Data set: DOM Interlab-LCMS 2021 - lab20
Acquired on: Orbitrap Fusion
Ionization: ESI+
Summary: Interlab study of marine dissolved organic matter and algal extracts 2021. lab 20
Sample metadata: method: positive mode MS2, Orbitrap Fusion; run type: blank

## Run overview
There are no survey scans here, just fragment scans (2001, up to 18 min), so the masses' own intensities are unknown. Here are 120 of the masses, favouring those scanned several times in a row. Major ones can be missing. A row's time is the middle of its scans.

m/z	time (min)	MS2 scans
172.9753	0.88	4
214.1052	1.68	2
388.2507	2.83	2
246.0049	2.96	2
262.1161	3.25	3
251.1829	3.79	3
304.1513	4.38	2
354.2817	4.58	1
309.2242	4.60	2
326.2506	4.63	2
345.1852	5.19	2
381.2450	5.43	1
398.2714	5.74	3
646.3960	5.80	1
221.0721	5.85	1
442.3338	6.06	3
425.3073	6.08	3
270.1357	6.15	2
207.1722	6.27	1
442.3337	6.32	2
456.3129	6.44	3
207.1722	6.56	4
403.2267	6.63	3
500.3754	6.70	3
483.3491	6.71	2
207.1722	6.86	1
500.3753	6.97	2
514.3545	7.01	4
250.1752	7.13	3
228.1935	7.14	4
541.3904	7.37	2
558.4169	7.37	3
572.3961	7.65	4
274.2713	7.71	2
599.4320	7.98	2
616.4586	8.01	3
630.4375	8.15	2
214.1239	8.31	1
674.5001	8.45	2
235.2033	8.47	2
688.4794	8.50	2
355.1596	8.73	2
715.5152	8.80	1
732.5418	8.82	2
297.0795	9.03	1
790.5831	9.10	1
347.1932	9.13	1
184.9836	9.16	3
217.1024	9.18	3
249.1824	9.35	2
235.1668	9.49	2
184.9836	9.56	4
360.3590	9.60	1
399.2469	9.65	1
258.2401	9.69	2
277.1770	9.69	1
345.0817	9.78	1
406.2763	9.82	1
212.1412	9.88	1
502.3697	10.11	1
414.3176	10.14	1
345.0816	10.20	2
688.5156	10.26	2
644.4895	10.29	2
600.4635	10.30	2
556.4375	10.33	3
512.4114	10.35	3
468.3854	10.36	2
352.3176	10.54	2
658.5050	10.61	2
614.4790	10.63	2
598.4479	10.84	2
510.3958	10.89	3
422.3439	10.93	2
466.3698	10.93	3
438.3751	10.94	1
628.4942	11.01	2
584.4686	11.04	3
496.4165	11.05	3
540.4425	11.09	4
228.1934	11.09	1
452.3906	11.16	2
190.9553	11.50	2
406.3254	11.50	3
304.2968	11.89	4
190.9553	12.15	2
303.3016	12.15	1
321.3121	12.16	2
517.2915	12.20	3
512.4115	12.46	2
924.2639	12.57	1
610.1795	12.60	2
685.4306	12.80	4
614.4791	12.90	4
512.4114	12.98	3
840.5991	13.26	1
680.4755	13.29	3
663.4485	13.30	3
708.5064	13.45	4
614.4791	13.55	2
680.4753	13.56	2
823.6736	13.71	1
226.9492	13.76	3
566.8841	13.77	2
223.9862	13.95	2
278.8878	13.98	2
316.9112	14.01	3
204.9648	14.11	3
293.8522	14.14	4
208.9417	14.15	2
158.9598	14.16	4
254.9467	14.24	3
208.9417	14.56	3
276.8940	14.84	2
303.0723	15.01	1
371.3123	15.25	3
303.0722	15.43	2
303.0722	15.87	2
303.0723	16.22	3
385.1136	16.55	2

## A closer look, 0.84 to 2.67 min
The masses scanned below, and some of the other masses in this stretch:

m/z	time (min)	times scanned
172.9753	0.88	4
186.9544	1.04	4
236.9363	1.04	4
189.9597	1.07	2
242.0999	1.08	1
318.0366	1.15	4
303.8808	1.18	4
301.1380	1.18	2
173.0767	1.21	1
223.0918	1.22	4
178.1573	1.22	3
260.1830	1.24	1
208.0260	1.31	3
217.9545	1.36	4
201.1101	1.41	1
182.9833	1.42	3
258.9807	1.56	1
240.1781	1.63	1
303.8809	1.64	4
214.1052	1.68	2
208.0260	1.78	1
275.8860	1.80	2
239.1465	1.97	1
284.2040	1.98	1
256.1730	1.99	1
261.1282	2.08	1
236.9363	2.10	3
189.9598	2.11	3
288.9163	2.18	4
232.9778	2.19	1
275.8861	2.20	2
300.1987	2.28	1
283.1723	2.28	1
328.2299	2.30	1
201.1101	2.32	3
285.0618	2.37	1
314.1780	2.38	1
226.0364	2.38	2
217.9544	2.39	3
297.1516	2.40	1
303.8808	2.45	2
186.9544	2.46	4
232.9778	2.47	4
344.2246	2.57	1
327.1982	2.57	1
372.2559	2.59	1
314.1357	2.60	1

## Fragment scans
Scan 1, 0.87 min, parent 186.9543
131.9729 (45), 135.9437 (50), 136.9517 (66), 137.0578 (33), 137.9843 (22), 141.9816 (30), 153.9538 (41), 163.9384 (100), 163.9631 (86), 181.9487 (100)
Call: Likely inorganic or metal-containing ion. Estimated probability 0.80.

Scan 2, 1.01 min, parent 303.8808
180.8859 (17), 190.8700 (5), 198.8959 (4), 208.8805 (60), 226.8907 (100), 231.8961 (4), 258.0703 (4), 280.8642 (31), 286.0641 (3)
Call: Likely inorganic or metal-containing ion. Estimated probability 0.80.

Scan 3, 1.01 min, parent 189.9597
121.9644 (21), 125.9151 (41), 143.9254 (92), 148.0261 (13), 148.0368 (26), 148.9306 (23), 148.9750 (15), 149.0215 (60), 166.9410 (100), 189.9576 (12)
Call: Likely inorganic or metal-containing ion. Estimated probability 0.80.

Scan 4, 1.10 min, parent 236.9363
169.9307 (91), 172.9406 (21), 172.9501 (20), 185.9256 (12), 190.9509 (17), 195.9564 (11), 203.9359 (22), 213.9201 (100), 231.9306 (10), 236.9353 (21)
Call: Likely inorganic or metal-containing ion. Estimated probability 0.80.

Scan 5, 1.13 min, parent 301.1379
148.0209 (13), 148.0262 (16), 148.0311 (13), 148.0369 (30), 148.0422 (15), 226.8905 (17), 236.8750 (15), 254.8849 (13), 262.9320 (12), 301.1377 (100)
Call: Tentative composition C16H22NaO4+. Another ion of the same compound would help confirm this.

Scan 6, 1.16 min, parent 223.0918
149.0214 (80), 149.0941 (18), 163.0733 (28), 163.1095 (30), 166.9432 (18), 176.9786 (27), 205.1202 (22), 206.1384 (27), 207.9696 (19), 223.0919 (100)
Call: Ion formula C10H16NaO4+; adduct and structure open. Another ion of the same compound would help confirm this.

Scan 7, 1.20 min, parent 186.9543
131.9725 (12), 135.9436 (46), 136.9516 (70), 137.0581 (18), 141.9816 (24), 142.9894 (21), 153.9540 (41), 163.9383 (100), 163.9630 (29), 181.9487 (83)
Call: Likely inorganic or metal-containing ion. Estimated probability 0.80.

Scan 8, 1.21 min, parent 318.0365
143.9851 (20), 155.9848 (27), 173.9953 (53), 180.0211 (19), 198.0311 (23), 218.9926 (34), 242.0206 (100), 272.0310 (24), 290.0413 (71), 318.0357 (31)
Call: Probably not a sample metabolite as such: iron adduct ion, FeC11H18O7+. Estimated probability 0.90.

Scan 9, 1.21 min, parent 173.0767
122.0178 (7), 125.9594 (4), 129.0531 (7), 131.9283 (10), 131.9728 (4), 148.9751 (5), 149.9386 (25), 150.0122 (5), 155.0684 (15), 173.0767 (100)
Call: Tentative composition C6H14NaO4+. This spectrum alone may not be enough to confirm it.

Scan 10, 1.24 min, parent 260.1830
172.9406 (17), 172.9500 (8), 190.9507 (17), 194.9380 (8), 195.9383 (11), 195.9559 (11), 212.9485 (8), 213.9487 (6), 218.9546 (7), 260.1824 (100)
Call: Tentative composition C13H26NO4+. This spectrum alone may not be enough to confirm it.

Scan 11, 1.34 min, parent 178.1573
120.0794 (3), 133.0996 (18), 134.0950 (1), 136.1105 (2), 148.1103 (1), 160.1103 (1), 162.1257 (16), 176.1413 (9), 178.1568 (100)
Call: Ion C12H20N+, likely [M+H]+ of C12H19N; structure open. Estimated probability 0.98. Class: Benzene and substituted derivatives.
Ranked candidates for C12H19N [M+H]+: 2,6-Diisopropylaniline, CC(C)c1cccc(C(C)C)c1N 0.31 | not listed 0.69
Assigned peaks: 178.1568 precursor | 162.1257 C11H16N+ | 148.1103 C10H14N+ | 136.1105 C9H14N+ | 134.0950 C9H12N+ | 133.0996 C10H13+ | 120.0794 C8H10N+

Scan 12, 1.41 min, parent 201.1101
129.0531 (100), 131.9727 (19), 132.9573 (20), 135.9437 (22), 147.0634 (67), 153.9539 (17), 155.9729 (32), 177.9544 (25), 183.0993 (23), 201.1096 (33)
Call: Ion C10H17O4+, likely [M+H]+ of C10H16O4; structure open. Estimated probability 0.85.
Assigned peaks: 201.1096 precursor | 183.0993 C10H15O3+ | 147.0634 C6H11O4+ | 129.0531 C6H9O3+

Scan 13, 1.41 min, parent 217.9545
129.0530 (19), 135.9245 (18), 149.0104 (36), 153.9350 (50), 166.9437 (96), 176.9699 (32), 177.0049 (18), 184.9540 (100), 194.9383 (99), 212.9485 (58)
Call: Likely inorganic or metal-containing ion. Estimated probability 0.80.

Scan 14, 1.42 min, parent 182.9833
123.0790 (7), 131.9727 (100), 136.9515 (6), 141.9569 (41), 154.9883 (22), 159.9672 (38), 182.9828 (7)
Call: Likely inorganic or metal-containing ion. Estimated probability 0.80.

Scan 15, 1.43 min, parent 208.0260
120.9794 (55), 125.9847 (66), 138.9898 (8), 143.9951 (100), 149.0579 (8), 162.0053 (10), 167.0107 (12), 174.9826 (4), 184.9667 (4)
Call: Probably not a sample metabolite as such: calcium adduct ion, CaC8H10NO3+. Estimated probability 0.80.

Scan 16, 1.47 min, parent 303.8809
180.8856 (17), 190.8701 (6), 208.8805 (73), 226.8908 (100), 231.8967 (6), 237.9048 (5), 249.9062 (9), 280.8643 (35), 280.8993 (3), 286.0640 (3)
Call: Likely inorganic or metal-containing ion. Estimated probability 0.80.

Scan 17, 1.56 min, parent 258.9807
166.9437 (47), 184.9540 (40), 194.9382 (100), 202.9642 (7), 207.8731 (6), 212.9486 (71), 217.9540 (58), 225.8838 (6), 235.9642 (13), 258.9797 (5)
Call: Likely inorganic or metal-containing ion. Estimated probability 0.80.

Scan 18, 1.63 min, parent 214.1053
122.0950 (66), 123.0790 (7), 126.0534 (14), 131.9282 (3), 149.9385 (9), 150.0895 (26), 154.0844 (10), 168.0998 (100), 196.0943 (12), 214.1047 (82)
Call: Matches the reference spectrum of kainic acid. Formula C10H15NO4, ion [M+H]+, structure OC(=O)C1NCC(C(=C)C)C1CC(=O)O.
Assigned peaks: 214.1047 precursor | 196.0943 C10H14NO3+ | 168.0998 C9H14NO2+ | 154.0844 C8H12NO2+ (piece *C1C(C(=C)C)CNC1C(=O)O) | 150.0895 C9H12NO+ | 126.0534 C6H8NO2+ | 123.0790 C8H11O+ | 122.0950 C8H12N+

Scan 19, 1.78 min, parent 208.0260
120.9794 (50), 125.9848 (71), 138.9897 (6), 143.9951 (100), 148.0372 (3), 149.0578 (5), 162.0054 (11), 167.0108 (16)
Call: Probably not a sample metabolite as such: calcium adduct ion, CaC8H10NO3+. Estimated probability 0.80.

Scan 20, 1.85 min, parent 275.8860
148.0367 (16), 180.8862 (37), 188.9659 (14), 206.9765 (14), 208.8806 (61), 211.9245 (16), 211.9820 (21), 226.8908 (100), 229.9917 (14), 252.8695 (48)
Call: Likely inorganic or metal-containing ion. Estimated probability 0.80.

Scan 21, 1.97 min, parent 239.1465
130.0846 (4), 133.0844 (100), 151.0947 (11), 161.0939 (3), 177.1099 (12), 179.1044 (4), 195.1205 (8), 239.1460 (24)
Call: Ion formula C10H23O6+; adduct and structure open. Possibly formed in the source. Estimated probability 0.99.
Assigned peaks: 239.1460 precursor | 195.1205 C8H19O5+ | 177.1099 C8H17O4+ | 151.0947 C6H15O4+ | 133.0844 C6H13O3+

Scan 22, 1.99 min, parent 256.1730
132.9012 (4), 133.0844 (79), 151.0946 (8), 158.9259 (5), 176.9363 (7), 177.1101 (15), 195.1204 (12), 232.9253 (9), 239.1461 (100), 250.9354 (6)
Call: Tentatively pentaethylene glycol, OCCOCCOCCOCCOCCO (C10H22O6, [M+NH4]+). Estimated probability 0.68.
Ranked candidates for C10H22O6 [M+NH4]+: pentaethylene glycol, OCCOCCOCCOCCOCCO 0.68 | not listed 0.32
Assigned peaks: 239.1461 C10H23O6+ | 195.1204 C8H19O5+ | 177.1101 C8H17O4+ | 151.0946 C6H15O4+ | 133.0844 C6H13O3+

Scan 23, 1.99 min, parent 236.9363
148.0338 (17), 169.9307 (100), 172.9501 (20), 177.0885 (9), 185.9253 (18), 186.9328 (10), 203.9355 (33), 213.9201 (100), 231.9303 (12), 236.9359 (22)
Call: Likely inorganic or metal-containing ion. Estimated probability 0.80.

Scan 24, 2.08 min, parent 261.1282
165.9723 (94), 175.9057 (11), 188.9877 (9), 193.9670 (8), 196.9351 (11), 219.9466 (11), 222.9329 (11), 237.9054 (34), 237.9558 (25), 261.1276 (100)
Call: Tentative composition C10H22NaO6+. Another ion of the same compound would help confirm this. Much of the strong signal is not assigned to this ion.

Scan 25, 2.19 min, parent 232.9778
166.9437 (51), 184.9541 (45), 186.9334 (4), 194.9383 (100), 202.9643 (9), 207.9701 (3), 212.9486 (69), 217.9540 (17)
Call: Likely inorganic or metal-containing ion. Estimated probability 0.80.

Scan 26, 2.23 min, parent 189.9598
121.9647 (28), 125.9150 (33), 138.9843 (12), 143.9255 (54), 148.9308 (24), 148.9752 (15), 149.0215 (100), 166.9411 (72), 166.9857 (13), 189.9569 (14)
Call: Likely inorganic or metal-containing ion. Estimated probability 0.80.

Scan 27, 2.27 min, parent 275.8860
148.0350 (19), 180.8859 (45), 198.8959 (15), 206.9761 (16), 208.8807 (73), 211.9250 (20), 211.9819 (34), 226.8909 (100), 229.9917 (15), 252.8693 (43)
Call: Likely inorganic or metal-containing ion. Estimated probability 0.80.

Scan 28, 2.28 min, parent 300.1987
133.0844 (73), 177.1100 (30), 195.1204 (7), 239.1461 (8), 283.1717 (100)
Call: [M+NH4]+ of C12H26O7: Hexaethylene glycol, OCCOCCOCCOCCOCCOCCO. Estimated probability 0.98.
Ranked candidates for C12H26O7 [M+NH4]+: Hexaethylene glycol, OCCOCCOCCOCCOCCOCCO 0.98 | not listed 0.02
Assigned peaks: 283.1717 C12H27O7+ | 239.1461 C10H23O6+ (piece *OCCOCCOCCOCCOCCO) | 195.1204 C8H19O5+ (piece *OCCOCCOCCOCCO) | 133.0844 C6H13O3+ (piece *CCOCCOCCO)

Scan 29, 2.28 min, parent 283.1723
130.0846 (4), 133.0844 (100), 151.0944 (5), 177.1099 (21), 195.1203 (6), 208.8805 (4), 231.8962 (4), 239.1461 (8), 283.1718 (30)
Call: Elutes with scan 28, and the two masses fit one molecule, C12H26O7, as [M+NH4]+ there and [M+H]+ here. [M+H]+ of C12H26O7: Hexaethylene glycol, OCCOCCOCCOCCOCCOCCO. Estimated probability 0.93.
Ranked candidates for C12H26O7 [M+H]+: Hexaethylene glycol, OCCOCCOCCOCCOCCOCCO 0.93 | not listed 0.07
Assigned peaks: 283.1718 precursor | 239.1461 C10H23O6+ | 195.1203 C8H19O5+ (piece *OCCOCCOCCOCCO) | 177.1099 C8H17O4+ (piece *CCOCCOCCOCCO) | 151.0944 C6H15O4+ (piece *OCCOCCOCCO) | 133.0844 C6H13O3+ (piece *CCOCCOCCO)

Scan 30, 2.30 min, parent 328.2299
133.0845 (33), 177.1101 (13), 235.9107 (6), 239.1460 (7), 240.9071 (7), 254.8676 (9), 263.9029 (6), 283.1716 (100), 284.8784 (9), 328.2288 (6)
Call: Ion C14H34NO7+, likely [M+NH4]+ of C14H30O7; structure open. This scan alone may not settle the call. Estimated probability 0.77.
Ranked candidates for C14H30O7 [M+NH4]+: CCOCCOCCOCCOCCOCCOCCO 0.07 | CCC(O)COCCOCCOCCOCCOCCO 0.03 | not listed 0.90
Assigned peaks: 328.2288 precursor | 283.1716 C12H27O7+ | 239.1460 C10H23O6+ | 177.1101 C8H17O4+ | 133.0845 C6H13O3+

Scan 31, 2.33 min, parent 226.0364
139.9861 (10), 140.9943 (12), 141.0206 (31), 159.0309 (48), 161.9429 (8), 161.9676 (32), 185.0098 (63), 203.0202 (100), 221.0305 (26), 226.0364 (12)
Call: Probably not a sample metabolite as such: calcium adduct ion, CaC8H12NO4+. Estimated probability 0.88.

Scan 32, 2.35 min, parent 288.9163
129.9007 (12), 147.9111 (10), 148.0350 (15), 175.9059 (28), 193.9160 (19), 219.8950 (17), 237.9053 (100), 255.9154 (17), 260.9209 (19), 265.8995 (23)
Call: Likely inorganic or metal-containing ion. Estimated probability 0.80.

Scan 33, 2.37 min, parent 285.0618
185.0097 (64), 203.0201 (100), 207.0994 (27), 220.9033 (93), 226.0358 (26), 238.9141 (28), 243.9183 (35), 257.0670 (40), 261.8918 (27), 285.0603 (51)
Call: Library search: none. No confident formula. Losses from the precursor: CO to 257.0670.

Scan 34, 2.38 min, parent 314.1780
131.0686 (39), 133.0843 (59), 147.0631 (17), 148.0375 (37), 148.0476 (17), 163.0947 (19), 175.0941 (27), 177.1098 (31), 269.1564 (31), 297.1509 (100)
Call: Tentative composition C12H28NO8+. Estimated probability 0.75.
Assigned peaks: 297.1509 C12H25O8+ | 269.1564 C11H25O7+ | 177.1098 C8H17O4+ | 163.0947 C7H15O4+ | 147.0631 C6H11O4+ | 133.0843 C6H13O3+ | 131.0686 C6H11O3+

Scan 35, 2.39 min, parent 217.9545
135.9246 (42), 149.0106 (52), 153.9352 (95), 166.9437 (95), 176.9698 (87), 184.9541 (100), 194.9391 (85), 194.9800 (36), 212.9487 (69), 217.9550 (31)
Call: Likely inorganic or metal-containing ion. Estimated probability 0.80.

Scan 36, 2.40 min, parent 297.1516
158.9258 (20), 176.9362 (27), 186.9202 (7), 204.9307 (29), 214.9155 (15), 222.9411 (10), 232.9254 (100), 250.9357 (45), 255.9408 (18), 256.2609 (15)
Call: Tentative composition C12H25O8+. Another ion of the same compound would help confirm this. Much of the strong signal is not assigned to this ion.

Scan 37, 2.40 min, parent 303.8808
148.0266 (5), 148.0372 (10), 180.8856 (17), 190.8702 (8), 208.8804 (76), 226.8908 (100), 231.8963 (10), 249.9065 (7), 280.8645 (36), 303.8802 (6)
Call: Likely inorganic or metal-containing ion. Estimated probability 0.80.

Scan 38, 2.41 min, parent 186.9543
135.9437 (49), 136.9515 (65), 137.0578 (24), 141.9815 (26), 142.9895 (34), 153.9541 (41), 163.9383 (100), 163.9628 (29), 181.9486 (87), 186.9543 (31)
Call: Likely inorganic or metal-containing ion. Estimated probability 0.80.

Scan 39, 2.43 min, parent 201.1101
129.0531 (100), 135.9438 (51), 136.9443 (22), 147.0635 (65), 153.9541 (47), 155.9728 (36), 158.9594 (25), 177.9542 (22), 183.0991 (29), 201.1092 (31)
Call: Ion C10H17O4+, likely [M+H]+ of C10H16O4; structure open. Much of the strong signal is not assigned to this ion.

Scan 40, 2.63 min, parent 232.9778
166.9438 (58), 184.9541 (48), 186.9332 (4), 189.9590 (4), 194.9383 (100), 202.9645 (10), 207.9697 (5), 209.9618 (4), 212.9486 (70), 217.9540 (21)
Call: Likely inorganic or metal-containing ion. Estimated probability 0.80.

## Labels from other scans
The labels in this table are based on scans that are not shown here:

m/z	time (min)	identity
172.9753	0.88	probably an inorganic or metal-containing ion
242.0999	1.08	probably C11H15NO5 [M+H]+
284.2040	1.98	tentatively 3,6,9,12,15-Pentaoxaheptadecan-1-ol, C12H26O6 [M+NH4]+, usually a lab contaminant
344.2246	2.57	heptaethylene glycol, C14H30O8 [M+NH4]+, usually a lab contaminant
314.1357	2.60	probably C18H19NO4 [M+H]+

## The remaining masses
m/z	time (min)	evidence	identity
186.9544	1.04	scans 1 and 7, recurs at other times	probably an inorganic or metal-containing ion (perhaps background, or a peak's tail)
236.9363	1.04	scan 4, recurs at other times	probably an inorganic or metal-containing ion (perhaps background, or a peak's tail)
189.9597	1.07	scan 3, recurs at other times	probably an inorganic or metal-containing ion (perhaps background, or a peak's tail)
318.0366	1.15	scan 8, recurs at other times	probably an iron adduct ion (perhaps background, or a peak's tail)
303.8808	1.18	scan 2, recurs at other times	probably an inorganic or metal-containing ion (perhaps background, or a peak's tail)
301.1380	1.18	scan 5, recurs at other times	tentatively C16H22NaO4+ (perhaps background, or a peak's tail)
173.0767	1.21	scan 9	tentatively C6H14NaO4+
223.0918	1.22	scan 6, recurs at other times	probably C10H16NaO4+ (perhaps background, or a peak's tail)
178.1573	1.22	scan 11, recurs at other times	probably C12H19N [M+H]+ (perhaps background, or a peak's tail)
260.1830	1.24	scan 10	tentatively C13H26NO4+
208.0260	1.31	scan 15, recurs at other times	probably a calcium adduct ion (perhaps background, or a peak's tail)
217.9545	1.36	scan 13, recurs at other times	probably an inorganic or metal-containing ion (perhaps background, or a peak's tail)
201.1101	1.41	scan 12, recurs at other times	probably C10H16O4 [M+H]+ (perhaps background, or a peak's tail)
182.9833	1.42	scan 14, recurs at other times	probably an inorganic or metal-containing ion (perhaps background, or a peak's tail)
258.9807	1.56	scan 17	probably an inorganic or metal-containing ion
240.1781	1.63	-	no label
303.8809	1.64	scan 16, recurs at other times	probably an inorganic or metal-containing ion (perhaps background, or a peak's tail)
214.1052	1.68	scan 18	putatively kainic acid, C10H15NO4 [M+H]+
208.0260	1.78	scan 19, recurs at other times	probably a calcium adduct ion (perhaps background, or a peak's tail)
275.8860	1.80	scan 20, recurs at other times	probably an inorganic or metal-containing ion (perhaps background, or a peak's tail)
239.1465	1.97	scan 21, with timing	probably [M+H]+ of the molecule that gives 256.1730 (tentatively pentaethylene glycol), usually a lab contaminant
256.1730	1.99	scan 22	tentatively pentaethylene glycol, C10H22O6 [M+NH4]+, usually a lab contaminant
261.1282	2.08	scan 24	tentatively C10H22NaO6+ (the spectrum may be mixed)
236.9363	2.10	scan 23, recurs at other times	probably an inorganic or metal-containing ion (perhaps background, or a peak's tail)
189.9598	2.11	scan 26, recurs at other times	probably an inorganic or metal-containing ion (perhaps background, or a peak's tail)
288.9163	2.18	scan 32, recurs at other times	probably an inorganic or metal-containing ion (perhaps background, or a peak's tail)
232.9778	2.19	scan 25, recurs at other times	probably an inorganic or metal-containing ion (perhaps background, or a peak's tail)
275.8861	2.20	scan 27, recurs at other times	probably an inorganic or metal-containing ion (perhaps background, or a peak's tail)
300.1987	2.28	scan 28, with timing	probably [M+NH4]+ of the molecule that gives 283.1723 (Hexaethylene glycol), usually a lab contaminant
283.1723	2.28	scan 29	Hexaethylene glycol, C12H26O7 [M+H]+, usually a lab contaminant
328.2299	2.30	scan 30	probably C14H30O7 [M+NH4]+
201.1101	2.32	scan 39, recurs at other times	probably C10H16O4 [M+H]+ (the spectrum may be mixed) (perhaps background, or a peak's tail)
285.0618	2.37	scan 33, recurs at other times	no label (perhaps background, or a peak's tail)
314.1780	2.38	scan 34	tentatively C12H28NO8+
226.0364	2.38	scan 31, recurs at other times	probably a calcium adduct ion (perhaps background, or a peak's tail)
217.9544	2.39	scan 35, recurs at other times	probably an inorganic or metal-containing ion (perhaps background, or a peak's tail)
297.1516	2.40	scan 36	tentatively C12H25O8+ (the spectrum may be mixed)
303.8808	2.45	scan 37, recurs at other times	probably an inorganic or metal-containing ion (perhaps background, or a peak's tail)
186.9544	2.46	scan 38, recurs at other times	probably an inorganic or metal-containing ion (perhaps background, or a peak's tail)
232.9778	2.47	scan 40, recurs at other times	probably an inorganic or metal-containing ion (perhaps background, or a peak's tail)
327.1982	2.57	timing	probably [M+H]+ of the molecule that gives 344.2246 (heptaethylene glycol), usually a lab contaminant
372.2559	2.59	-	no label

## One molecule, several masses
- At 1.99 min, 2 masses probably come from one molecule, tentatively pentaethylene glycol (C10H22O6), usually a lab contaminant: 256.1730 [M+NH4]+ and 239.1465 [M+H]+.
- At 2.28 min, 2 masses probably come from one molecule, Hexaethylene glycol (C12H26O7), usually a lab contaminant: 283.1723 [M+H]+ and 300.1987 [M+NH4]+.
- At 2.57 min, 2 masses probably come from one molecule, heptaethylene glycol (C14H30O8), usually a lab contaminant: 344.2246 [M+NH4]+ and 327.1982 [M+H]+.